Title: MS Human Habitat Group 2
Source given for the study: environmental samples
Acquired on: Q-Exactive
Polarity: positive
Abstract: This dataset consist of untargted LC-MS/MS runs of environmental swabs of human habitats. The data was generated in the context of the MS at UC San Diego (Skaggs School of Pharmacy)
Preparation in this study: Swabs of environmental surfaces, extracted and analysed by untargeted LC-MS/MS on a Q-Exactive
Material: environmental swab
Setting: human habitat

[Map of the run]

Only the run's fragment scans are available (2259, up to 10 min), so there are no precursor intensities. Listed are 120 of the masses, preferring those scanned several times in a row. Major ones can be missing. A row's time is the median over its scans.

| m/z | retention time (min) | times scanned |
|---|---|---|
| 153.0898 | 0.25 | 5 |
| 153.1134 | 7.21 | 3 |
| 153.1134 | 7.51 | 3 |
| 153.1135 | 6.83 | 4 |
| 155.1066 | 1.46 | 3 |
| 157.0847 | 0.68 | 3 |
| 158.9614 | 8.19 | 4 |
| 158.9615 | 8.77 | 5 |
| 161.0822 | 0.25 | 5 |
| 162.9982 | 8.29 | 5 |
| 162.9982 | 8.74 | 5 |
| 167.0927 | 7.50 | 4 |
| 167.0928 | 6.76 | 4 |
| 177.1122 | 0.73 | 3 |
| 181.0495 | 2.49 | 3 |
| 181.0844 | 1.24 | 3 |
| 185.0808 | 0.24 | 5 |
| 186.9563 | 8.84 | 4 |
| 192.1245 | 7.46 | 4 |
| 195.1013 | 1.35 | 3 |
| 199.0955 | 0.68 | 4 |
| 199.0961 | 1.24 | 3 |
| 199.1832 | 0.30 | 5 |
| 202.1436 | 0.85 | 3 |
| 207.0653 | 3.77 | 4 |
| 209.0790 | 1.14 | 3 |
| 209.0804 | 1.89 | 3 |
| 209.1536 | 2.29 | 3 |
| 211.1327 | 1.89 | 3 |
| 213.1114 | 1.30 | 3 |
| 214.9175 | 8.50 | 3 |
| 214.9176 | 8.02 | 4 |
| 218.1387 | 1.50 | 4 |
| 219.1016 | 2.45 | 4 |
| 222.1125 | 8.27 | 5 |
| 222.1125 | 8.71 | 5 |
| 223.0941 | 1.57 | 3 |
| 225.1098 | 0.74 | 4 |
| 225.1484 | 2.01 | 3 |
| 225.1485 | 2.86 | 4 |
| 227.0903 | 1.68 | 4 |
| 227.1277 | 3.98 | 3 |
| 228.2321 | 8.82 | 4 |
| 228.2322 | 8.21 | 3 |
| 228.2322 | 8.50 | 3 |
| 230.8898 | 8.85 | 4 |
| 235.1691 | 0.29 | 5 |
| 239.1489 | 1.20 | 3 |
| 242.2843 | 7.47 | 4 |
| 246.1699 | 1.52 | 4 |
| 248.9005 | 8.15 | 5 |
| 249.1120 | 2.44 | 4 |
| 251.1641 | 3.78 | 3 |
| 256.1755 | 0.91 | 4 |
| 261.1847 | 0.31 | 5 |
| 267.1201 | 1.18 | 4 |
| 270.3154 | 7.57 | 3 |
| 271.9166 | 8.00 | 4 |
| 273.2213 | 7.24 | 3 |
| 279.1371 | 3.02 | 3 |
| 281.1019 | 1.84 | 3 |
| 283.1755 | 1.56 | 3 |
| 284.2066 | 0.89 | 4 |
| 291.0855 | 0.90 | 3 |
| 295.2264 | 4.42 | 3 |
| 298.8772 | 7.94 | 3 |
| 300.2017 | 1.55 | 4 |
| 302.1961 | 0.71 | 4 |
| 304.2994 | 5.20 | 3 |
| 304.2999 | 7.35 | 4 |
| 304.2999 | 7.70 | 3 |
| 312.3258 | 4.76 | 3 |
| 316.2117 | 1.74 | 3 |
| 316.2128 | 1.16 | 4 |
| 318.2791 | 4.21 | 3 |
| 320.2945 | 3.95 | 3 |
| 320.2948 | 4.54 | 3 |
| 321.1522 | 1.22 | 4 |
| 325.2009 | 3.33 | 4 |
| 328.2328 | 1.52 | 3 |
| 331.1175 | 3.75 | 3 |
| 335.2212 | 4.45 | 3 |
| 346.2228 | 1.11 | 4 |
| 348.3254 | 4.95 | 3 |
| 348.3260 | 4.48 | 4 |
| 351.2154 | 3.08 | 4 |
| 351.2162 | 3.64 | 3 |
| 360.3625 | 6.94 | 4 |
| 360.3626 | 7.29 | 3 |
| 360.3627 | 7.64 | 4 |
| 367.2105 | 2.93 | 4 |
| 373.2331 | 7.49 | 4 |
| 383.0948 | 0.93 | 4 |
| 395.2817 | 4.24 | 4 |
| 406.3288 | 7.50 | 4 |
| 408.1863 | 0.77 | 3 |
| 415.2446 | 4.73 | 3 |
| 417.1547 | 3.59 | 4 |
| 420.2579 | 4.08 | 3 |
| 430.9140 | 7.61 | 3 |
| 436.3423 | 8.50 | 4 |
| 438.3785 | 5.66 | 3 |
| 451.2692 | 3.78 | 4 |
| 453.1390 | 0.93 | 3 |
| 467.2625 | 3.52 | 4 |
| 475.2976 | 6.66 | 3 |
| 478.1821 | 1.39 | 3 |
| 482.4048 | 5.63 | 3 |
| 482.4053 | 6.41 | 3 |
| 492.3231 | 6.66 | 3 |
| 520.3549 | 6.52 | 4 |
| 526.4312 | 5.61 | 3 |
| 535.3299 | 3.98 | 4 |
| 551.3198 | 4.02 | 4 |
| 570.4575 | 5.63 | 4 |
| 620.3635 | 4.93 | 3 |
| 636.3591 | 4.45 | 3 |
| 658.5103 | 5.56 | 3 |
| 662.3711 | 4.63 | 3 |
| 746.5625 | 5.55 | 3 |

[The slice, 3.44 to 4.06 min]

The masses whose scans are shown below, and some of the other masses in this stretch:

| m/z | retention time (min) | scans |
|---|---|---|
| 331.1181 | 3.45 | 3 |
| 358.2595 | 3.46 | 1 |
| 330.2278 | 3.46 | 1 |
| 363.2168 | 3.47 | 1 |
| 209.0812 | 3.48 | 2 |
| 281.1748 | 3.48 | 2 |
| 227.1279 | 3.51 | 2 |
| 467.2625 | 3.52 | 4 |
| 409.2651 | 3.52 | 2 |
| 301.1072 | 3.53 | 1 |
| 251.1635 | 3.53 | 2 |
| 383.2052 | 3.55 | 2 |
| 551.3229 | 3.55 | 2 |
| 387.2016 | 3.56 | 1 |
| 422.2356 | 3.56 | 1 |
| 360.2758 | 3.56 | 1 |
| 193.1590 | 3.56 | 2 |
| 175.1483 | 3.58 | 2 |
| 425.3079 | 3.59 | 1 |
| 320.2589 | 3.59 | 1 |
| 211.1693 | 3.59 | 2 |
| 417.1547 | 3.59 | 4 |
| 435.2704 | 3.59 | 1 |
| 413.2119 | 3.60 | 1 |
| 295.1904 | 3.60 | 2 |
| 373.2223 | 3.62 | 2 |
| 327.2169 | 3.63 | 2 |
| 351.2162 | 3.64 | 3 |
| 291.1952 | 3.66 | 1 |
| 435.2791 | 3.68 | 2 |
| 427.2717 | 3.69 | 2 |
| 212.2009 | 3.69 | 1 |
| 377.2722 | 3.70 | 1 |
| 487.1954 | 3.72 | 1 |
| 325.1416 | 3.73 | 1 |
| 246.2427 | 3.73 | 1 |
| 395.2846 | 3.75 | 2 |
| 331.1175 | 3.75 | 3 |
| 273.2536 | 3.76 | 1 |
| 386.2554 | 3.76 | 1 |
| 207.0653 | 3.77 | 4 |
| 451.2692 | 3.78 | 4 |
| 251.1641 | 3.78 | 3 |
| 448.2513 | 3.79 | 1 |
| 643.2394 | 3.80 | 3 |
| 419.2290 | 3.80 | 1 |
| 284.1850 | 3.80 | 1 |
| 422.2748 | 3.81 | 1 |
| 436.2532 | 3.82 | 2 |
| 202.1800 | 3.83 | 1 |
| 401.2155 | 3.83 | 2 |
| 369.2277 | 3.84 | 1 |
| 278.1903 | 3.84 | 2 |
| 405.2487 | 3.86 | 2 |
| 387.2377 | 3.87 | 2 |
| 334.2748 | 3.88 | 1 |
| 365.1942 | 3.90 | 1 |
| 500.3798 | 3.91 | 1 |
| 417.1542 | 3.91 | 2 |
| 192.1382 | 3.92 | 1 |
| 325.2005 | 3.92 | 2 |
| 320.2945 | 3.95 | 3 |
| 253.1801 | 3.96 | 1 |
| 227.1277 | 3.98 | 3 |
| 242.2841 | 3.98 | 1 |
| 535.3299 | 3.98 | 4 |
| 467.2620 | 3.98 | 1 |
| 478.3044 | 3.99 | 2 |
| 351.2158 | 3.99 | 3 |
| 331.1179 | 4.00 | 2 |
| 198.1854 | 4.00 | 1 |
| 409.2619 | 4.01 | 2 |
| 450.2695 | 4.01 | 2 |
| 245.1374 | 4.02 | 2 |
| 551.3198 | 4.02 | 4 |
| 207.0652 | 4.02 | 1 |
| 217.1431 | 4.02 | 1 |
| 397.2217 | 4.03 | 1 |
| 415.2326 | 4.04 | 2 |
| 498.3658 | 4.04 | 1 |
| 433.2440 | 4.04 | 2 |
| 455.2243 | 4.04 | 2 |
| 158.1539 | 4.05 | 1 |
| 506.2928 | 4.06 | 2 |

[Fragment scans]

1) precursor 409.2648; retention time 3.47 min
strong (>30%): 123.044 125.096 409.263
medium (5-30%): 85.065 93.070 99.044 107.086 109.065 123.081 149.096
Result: Fragments with one fitting formula: 149.096 C10H13O+, 125.096 C8H13O+, 123.081 C8H11O+, 123.044 C7H7O2+, 109.065 C7H9O+, 107.086 C8H11+, 99.044 C5H7O2+, 93.070 C7H9+, 85.065 C5H9O+. No confident formula. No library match.

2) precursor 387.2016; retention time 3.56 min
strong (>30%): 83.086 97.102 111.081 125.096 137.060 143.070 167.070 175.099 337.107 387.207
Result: Tentative formulas, best first: C19H31O8+, score 0.54. Assuming C19H31O8+: assigned product ions: 167.070 C9H11O3+, 143.070 C7H11O3+, 137.060 C8H9O2+, 125.096 C8H13O+, 111.081 C7H11O+, 97.102 C7H13+, 83.086 C6H11+. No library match.

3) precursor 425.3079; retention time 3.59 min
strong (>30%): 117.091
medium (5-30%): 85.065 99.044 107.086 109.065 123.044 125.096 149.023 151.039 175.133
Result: [M+H]+ of C21H44O8; probably PPG (7), CC(O)COC(C)COC(C)COC(C)COC(C)COC(C)COC(C)CO or a near isomer.
Peak assignments:
  175.133 C9H19O3+
  151.039 C8H7O3+
  125.096 C8H13O+
  123.044 C7H7O2+
  117.091 C6H13O2+
  109.065 C7H9O+
  107.086 C8H11+
  99.044 C5H7O2+
  85.065 C5H9O+
Ranked candidates for C21H44O8 [M+H]+:
  PPG (7), CC(O)COC(C)COC(C)COC(C)COC(C)COC(C)COC(C)CO 0.33
  OCCCOCCCOCCCOCCCOCCCOCCCOCCCO 0.05
  CC(O)COCC(C)OCC(C)OCC(C)OCC(C)OCC(C)OCC(C)O 0.04
  none of these 0.58

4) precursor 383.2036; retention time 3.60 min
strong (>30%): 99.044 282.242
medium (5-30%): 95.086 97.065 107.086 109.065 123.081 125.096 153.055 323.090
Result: Best ion formula, uncertain: C18H32NaO7+. The call may need more than this one scan.
Peak assignments:
  153.055 C8H9O3+
  125.096 C8H13O+
  123.081 C8H11O+
  109.065 C7H9O+
  107.086 C8H11+
  99.044 C5H7O2+
  97.065 C6H9O+
  95.086 C7H11+
Ranked candidates for C18H32O7 [M+Na]+:
  Tributyl citrate, CCCCOC(=O)CC(O)(CC(=O)OCCCC)C(=O)OCCCC 0.43
  none of these 0.57

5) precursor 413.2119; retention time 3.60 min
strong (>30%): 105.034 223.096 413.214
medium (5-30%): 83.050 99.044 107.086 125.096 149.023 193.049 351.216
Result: Fragments with one fitting formula: 125.096 C8H13O+, 107.086 C8H11+, 99.044 C5H7O2+, 83.050 C5H7O+. Tentative formulas, best first: C16H33N2O10+, score 0.20. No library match.

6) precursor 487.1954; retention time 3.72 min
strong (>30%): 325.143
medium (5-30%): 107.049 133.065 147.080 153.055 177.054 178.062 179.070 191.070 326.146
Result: Losses from the precursor: C6H10O5 to 325.143. Tentative formulas, best first: C26H31O9+, score 0.82. Assuming C26H31O9+: peaks explained: 325.143 C20H21O4+, 191.070 C11H11O3+, 179.070 C10H11O3+, 177.054 C10H9O3+, 153.055 C8H9O3+, 147.080 C10H11O+, 133.065 C9H9O+, 107.049 C7H7O+. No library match.

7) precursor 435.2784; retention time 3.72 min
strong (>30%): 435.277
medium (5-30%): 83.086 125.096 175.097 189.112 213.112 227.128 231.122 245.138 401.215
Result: Fragments with one fitting formula: 125.096 C8H13O+, 83.086 C6H11+. No confident formula. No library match.

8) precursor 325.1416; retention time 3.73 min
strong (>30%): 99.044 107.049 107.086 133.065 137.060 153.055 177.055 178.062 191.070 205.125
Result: Fragments with one fitting formula: 153.055 C8H9O3+, 107.086 C8H11+, 107.049 C7H7O+, 99.044 C5H7O2+. Tentative formulas, best first: C13H26O7P+, score 0.43. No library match.

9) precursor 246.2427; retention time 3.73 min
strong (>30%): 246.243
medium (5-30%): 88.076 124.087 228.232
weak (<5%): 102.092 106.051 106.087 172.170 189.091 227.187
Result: Composition C14H32NO2+; not identified further.
Peak assignments:
  246.243 precursor
  228.232 C14H30NO+ (H2O lost)
  172.170 C10H22NO+ (C4H10O lost)

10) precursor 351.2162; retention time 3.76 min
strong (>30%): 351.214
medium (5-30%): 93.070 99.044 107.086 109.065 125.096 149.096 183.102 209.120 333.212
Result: Fragments with one fitting formula: 149.096 C10H13O+, 125.096 C8H13O+, 109.065 C7H9O+, 107.086 C8H11+, 99.044 C5H7O2+, 93.070 C7H9+. No confident formula. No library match.

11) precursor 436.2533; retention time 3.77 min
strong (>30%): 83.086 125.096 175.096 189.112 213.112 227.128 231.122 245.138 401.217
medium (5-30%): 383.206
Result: Best ion formula, uncertain: C20H38NO9+.
Peak assignments:
  401.217 C20H33O8+ (H2O + NH3 lost)
  383.206 C20H31O7+ (2 H2O + NH3 lost)
  245.138 C12H21O5+ (C8H17NO4 lost)
  231.122 C11H19O5+
  227.128 C12H19O4+
  213.112 C11H17O4+
  189.112 C9H17O4+
  175.096 C8H15O4+
  125.096 C8H13O+
  83.086 C6H11+

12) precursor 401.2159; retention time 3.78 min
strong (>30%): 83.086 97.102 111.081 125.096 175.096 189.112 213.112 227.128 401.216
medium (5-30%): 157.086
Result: Best ion formula, uncertain: C20H33O8+.
Peak assignments:
  401.216 precursor
  227.128 C12H19O4+ (C8H14O4 lost)
  213.112 C11H17O4+ (C9H16O4 lost)
  189.112 C9H17O4+
  175.096 C8H15O4+
  157.086 C8H13O3+
  125.096 C8H13O+
  111.081 C7H11O+
  97.102 C7H13+
  83.086 C6H11+

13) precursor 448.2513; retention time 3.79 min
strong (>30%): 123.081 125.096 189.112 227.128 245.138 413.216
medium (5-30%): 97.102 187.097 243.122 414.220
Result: Best ion formula, uncertain: C21H38NO9+.
Peak assignments:
  413.216 C21H33O8+ (H2O + NH3 lost)
  245.138 C12H21O5+
  243.122 C12H19O5+
  227.128 C12H19O4+
  189.112 C9H17O4+
  187.097 C9H15O4+
  125.096 C8H13O+
  123.081 C8H11O+
  97.102 C7H13+

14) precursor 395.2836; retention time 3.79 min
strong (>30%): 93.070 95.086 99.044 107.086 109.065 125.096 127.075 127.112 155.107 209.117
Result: Fragments with one fitting formula: 155.107 C9H15O2+, 127.112 C8H15O+, 127.075 C7H11O2+, 125.096 C8H13O+, 109.065 C7H9O+, 107.086 C8H11+, 99.044 C5H7O2+, 95.086 C7H11+, 93.070 C7H9+. No confident formula. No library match.

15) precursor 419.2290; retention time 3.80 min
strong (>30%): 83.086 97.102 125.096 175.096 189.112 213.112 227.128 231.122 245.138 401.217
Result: Best ion formula, uncertain: C20H35O9+.
Peak assignments:
  401.217 C20H33O8+ (H2O lost)
  245.138 C12H21O5+ (C8H14O4 lost)
  231.122 C11H19O5+ (C9H16O4 lost)
  227.128 C12H19O4+ (C8H16O5 lost)
  213.112 C11H17O4+
  189.112 C9H17O4+
  175.096 C8H15O4+
  125.096 C8H13O+
  97.102 C7H13+
  83.086 C6H11+

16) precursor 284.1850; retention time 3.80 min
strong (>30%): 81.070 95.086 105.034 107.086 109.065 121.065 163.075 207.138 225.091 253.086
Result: C15H26NO4+; most likely C15H22O4 as [M+NH4]+. No structure assigned.
Peak assignments:
  207.138 C13H19O2+ (C2H7NO2 lost)
  121.065 C8H9O+ (C7H17NO3 lost)
  109.065 C7H9O+ (C8H17NO3 lost)
  107.086 C8H11+ (C7H15NO4 lost)
  105.034 C7H5O+
  95.086 C7H11+ (C8H15NO4 lost)
  81.070 C6H9+

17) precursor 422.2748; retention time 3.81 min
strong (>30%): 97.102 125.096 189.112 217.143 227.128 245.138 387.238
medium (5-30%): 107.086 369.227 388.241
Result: Best ion formula, uncertain: C20H40NO8+.
Peak assignments:
  387.238 C20H35O7+ (H2O + NH3 lost)
  369.227 C20H33O6+ (2 H2O + NH3 lost)
  245.138 C12H21O5+ (C8H19NO3 lost)
  227.128 C12H19O4+
  217.143 C11H21O4+
  189.112 C9H17O4+
  125.096 C8H13O+
  107.086 C8H11+
  97.102 C7H13+

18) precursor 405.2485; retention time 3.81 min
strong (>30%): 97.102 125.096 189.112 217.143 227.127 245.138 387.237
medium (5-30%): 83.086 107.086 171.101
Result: Best ion formula, uncertain: C20H37O8+.
Peak assignments:
  387.237 C20H35O7+ (H2O lost)
  245.138 C12H21O5+ (C8H16O3 lost)
  227.127 C12H19O4+ (C8H18O4 lost)
  217.143 C11H21O4+ (C9H16O4 lost)
  189.112 C9H17O4+
  171.101 C9H15O3+
  125.096 C8H13O+
  107.086 C8H11+
  97.102 C7H13+
  83.086 C6H11+

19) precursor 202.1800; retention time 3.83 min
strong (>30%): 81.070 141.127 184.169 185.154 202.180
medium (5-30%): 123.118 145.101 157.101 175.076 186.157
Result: Tentatively N-(2-hydroxyethyl)nonanamide, CCCCCCCCC(=O)NCCO or a related isomer (C11H23NO2, [M+H]+).
Peak assignments:
  202.180 precursor
  185.154 C11H21O2+ (NH3 lost)
  184.169 C11H22NO+ (H2O lost)
  141.127 C9H17O+ (C2H7NO lost)
  81.070 C6H9+
Ranked candidates for C11H23NO2 [M+H]+:
  N-(2-hydroxyethyl)nonanamide, CCCCCCCCC(=O)NCCO 0.41
  2-aminoethyl nonanoate, CCCCCCCCC(=O)OCCN 0.05
  none of these 0.54

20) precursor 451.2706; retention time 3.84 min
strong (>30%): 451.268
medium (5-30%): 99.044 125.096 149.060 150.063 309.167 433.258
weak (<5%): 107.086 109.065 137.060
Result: Fragments with one fitting formula: 125.096 C8H13O+, 109.065 C7H9O+, 107.086 C8H11+, 99.044 C5H7O2+. No confident formula. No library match.

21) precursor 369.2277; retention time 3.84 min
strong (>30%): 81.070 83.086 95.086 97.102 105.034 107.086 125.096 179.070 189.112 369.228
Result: C20H33O6+; most likely C20H32O6 as [M+H]+. No structure assigned.
Peak assignments:
  369.228 precursor
  189.112 C9H17O4+ (C11H16O2 lost)
  179.070 C10H11O3+ (C10H22O3 lost)
  125.096 C8H13O+
  107.086 C8H11+
  105.034 C7H5O+
  97.102 C7H13+
  95.086 C7H11+
  83.086 C6H11+
  81.070 C6H9+

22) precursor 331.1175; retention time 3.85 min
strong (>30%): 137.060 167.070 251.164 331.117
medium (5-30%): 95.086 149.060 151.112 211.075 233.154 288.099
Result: C18H19O6+; most likely C18H18O6 as [M+H]+. No structure assigned.
Peak assignments:
  331.117 precursor
  288.099 C16H16O5+•
  211.075 C14H11O2+ (C4H8O4 lost)
  167.070 C9H11O3+ (C9H8O3 lost)
  151.112 C10H15O+ (C8H4O5 lost)
  149.060 C9H9O2+ (C9H10O4 lost)
  137.060 C8H9O2+ (C10H10O4 lost)
  95.086 C7H11+

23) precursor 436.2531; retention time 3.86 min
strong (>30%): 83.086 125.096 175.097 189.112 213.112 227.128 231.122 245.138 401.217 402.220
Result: Best ion formula, uncertain: C20H38NO9+.
Peak assignments:
  401.217 C20H33O8+ (H2O + NH3 lost)
  245.138 C12H21O5+ (C8H17NO4 lost)
  231.122 C11H19O5+
  227.128 C12H19O4+
  213.112 C11H17O4+
  189.112 C9H17O4+
  175.097 C8H15O4+
  125.096 C8H13O+
  83.086 C6H11+

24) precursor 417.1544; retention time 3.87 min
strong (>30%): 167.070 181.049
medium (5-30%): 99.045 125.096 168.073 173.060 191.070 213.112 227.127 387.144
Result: C22H25O8+; most likely C22H24O8 as [M+H]+. No structure assigned.
Peak assignments:
  387.144 C21H23O7+ (CH2O lost)
  227.127 C12H19O4+ (C10H6O4 lost)
  213.112 C11H17O4+
  191.070 C11H11O3+
  181.049 C9H9O4+
  173.060 C11H9O2+
  167.070 C9H11O3+
  125.096 C8H13O+
  99.045 C5H7O2+
Ranked candidates:
  COc1cc(C2OCC3C(c4cc(OC)c5c(c4)OCO5)OCC23)cc(OC)c1O as [M+H]+ 0.07
  COc1cc(C2OCC3C(c4cc(OC)c(O)c(OC)c4)OCC23)cc(C=O)c1O as [M+H]+ 0.04
  Ciwujiatone, COc1cc(C(=O)C2COC(c3cc(OC)c(O)c(OC)c3)C2CO)cc(OC)c1O as [M+H-H2O]+ 0.04
  1-Acetoxypinoresinol, COc1cc(C2OCC3(OC(C)=O)C(c4ccc(O)c(OC)c4)OCC23)ccc1O as [M+H]+ 0.04
  none of these 0.81

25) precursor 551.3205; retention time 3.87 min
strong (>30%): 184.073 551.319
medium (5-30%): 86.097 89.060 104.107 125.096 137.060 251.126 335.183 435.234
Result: Fragments with one fitting formula: 125.096 C8H13O+, 104.107 C5H14NO+, 89.060 C4H9O2+, 86.097 C5H12N+. No confident formula. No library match.

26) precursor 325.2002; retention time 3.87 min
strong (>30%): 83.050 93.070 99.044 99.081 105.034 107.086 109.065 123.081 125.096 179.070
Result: Composition C18H29O5+; not identified further.
Peak assignments:
  179.070 C10H11O3+ (C8H18O2 lost)
  125.096 C8H13O+
  123.081 C8H11O+
  109.065 C7H9O+
  107.086 C8H11+
  105.034 C7H5O+
  99.081 C6H11O+
  99.044 C5H7O2+
  93.070 C7H9+
  83.050 C5H7O+

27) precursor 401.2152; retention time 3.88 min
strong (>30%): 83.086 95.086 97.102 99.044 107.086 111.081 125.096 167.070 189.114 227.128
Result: C20H33O8+; most likely C20H32O8 as [M+H]+. No structure assigned. A better scan would help confirm this.
Peak assignments:
  227.128 C12H19O4+ (C8H14O4 lost)
  167.070 C9H11O3+
  125.096 C8H13O+
  111.081 C7H11O+
  107.086 C8H11+
  99.044 C5H7O2+
  97.102 C7H13+
  95.086 C7H11+
  83.086 C6H11+
Ranked candidates for C20H32O8 [M+H]+:
  (AA-BD)2 cylic, O=C1CCCCC(=O)OCCCCOC(=O)CCCCC(=O)OCCCCO1 0.36
  none of these 0.64

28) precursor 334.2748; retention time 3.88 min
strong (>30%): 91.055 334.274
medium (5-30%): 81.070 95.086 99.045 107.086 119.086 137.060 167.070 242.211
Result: C21H36NO2+; most likely C21H36NO2 as [M]+. No structure assigned.
Peak assignments:
  334.274 precursor
  242.211 C14H28NO2+ (C7H8 lost)
  137.060 C8H9O2+ (C13H27N lost)
  119.086 C9H11+
  107.086 C8H11+
  99.045 C5H7O2+
  95.086 C7H11+
  91.055 C7H7+
  81.070 C6H9+
Ranked candidates for C21H36NO2 [M]+:
  C[N+](C)(CCCCCCCCCCCC(=O)O)Cc1ccccc1 (in silico) 0.21
  none of these 0.79

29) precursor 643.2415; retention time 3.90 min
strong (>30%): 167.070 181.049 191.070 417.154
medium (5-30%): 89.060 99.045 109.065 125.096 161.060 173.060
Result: Fragments with one fitting formula: 125.096 C8H13O+, 109.065 C7H9O+, 99.045 C5H7O2+, 89.060 C4H9O2+. Tentative formulas, best first: C30H43O13S+, score 0.12. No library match.

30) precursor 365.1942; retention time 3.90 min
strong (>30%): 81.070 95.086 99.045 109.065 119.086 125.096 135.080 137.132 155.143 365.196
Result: Best ion formula, uncertain: C20H29O6+. A better scan would help confirm this.
Peak assignments:
  365.196 precursor
  155.143 C10H19O+
  137.132 C10H17+
  135.080 C9H11O+
  125.096 C8H13O+
  119.086 C9H11+
  109.065 C7H9O+
  99.045 C5H7O2+
  95.086 C7H11+
  81.070 C6H9+

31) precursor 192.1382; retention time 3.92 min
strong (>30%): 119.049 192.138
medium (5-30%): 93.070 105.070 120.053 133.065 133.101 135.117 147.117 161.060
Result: Composition C12H18NO+; not identified further.
Peak assignments:
  192.138 precursor
  147.117 C11H15+ (CH3NO lost)
  135.117 C10H15+ (C2H3NO lost)
  133.065 C9H9O+ (C3H9N lost)
  119.049 C8H7O+ (C4H11N lost)
  105.070 C8H9+ (C4H9NO lost)
  93.070 C7H9+ (C5H9NO lost)

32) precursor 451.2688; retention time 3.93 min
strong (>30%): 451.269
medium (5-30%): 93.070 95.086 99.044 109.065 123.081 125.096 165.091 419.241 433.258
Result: C25H39O7+ fits the precursor's mass; [M+H]+ of C25H38O7. Structure not assigned.
Peak assignments:
  451.269 precursor
  433.258 C25H37O6+ (H2O lost)
  165.091 C10H13O2+
  125.096 C8H13O+
  123.081 C8H11O+
  109.065 C7H9O+
  99.044 C5H7O2+
  95.086 C7H11+
  93.070 C7H9+

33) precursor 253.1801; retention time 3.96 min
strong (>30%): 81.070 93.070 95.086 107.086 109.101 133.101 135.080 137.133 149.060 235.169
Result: Composition C15H25O3+; not identified further.
Peak assignments:
  235.169 C15H23O2+ (H2O lost)
  137.133 C10H17+ (C5H8O3 lost)
  135.080 C9H11O+ (C6H14O2 lost)
  109.101 C8H13+ (C7H12O3 lost)
  107.086 C8H11+ (C7H14O3 lost)
  95.086 C7H11+ (C8H14O3 lost)
  93.070 C7H9+ (C8H16O3 lost)
  81.070 C6H9+ (C9H16O3 lost)

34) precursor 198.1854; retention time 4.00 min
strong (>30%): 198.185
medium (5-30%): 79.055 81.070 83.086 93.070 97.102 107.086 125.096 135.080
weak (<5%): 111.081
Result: Composition C12H24NO+; not identified further.
Peak assignments:
  198.185 precursor
  125.096 C8H13O+ (C4H11N lost)
  111.081 C7H11O+ (C5H13N lost)
  107.086 C8H11+
  97.102 C7H13+ (C5H11NO lost)
  93.070 C7H9+
  83.086 C6H11+ (C6H13NO lost)
  81.070 C6H9+ (C6H15NO lost)
  79.055 C6H7+

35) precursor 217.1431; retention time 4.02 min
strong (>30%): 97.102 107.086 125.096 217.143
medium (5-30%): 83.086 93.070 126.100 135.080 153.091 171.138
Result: Composition C11H21O4+; not identified further.
Peak assignments:
  217.143 precursor
  171.138 C10H19O2+ (CH2O2 lost)
  153.091 C9H13O2+
  135.080 C9H11O+
  125.096 C8H13O+ (C3H8O3 lost)
  107.086 C8H11+
  97.102 C7H13+ (C4H8O4 lost)
  93.070 C7H9+
  83.086 C6H11+ (C5H10O4 lost)

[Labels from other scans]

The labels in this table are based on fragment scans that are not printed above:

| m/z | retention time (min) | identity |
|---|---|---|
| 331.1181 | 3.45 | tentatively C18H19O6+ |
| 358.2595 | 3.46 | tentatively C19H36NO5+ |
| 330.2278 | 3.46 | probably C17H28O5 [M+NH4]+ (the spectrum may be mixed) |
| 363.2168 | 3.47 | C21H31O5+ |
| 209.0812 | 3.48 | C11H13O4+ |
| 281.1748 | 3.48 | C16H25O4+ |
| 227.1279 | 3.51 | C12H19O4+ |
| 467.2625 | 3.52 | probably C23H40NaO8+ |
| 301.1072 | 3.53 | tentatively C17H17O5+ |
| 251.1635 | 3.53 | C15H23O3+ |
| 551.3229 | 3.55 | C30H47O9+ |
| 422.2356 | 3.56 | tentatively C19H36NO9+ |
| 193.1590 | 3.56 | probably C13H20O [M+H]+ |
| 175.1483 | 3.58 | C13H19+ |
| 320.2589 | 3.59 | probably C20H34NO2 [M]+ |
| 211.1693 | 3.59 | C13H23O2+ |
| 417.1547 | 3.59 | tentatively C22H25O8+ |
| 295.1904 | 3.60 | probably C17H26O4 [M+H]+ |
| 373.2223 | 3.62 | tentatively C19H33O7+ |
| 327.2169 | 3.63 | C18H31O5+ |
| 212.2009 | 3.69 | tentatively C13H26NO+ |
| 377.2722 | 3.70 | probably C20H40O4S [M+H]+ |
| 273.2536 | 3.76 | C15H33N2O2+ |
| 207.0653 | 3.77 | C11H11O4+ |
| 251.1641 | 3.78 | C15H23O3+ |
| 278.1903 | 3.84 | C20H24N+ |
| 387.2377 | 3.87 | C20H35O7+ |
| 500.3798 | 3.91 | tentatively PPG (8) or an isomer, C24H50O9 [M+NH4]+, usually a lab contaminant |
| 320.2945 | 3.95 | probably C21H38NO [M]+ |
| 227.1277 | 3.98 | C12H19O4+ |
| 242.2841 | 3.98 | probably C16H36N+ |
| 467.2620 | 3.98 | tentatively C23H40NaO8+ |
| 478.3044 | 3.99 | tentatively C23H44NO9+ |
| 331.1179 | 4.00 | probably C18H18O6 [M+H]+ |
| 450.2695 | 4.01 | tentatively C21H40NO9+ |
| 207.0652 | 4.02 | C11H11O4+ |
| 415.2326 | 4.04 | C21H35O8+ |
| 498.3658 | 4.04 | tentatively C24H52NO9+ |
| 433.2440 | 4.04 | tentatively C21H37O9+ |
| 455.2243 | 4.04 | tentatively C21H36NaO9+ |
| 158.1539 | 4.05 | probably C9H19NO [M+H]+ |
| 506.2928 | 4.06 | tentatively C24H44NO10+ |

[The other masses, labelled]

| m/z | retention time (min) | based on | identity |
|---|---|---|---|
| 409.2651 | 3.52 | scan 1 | unknown |
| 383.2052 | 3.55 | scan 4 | tentatively C18H32NaO7+ |
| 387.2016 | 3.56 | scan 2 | unknown |
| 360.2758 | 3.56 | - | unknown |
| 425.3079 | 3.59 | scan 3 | likely PPG (7) or an isomer, C21H44O8 [M+H]+, usually a lab contaminant |
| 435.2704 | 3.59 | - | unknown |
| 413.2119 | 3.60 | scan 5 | unknown |
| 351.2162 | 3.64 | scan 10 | unknown |
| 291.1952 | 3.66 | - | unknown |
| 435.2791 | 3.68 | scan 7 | unknown |
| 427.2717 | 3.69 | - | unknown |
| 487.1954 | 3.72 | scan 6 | unknown |
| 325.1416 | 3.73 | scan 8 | unknown |
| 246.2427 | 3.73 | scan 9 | C14H32NO2+ |
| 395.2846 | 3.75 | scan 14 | unknown |
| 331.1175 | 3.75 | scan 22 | probably C18H18O6 [M+H]+ |
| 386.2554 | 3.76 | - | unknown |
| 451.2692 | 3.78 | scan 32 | probably C25H38O7 [M+H]+ |
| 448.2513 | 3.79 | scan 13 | tentatively C21H38NO9+ |
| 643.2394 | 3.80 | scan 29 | unknown |
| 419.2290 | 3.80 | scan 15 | tentatively C20H35O9+ |
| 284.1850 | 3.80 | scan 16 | probably C15H22O4 [M+NH4]+ |
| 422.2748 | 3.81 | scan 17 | tentatively C20H40NO8+ |
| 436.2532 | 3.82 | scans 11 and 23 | tentatively C20H38NO9+ |
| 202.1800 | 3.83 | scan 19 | tentatively N-(2-hydroxyethyl)nonanamide or an isomer, C11H23NO2 [M+H]+ |
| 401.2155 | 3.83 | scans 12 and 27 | probably C20H32O8 [M+H]+ |
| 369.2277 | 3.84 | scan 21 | probably C20H32O6 [M+H]+ |
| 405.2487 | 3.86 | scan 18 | tentatively C20H37O8+ |
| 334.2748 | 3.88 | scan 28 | probably C21H36NO2 [M]+ |
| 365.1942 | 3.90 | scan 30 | tentatively C20H29O6+ |
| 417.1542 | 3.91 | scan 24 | probably C22H24O8 [M+H]+ |
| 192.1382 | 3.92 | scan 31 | C12H18NO+ |
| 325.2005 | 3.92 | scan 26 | C18H29O5+ |
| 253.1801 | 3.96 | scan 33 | C15H25O3+ |
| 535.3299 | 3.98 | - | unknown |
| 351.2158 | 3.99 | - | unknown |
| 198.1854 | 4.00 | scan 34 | C12H24NO+ |
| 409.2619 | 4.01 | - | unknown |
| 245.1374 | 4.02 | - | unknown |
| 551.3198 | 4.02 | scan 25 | unknown |
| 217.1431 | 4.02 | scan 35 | C11H21O4+ |
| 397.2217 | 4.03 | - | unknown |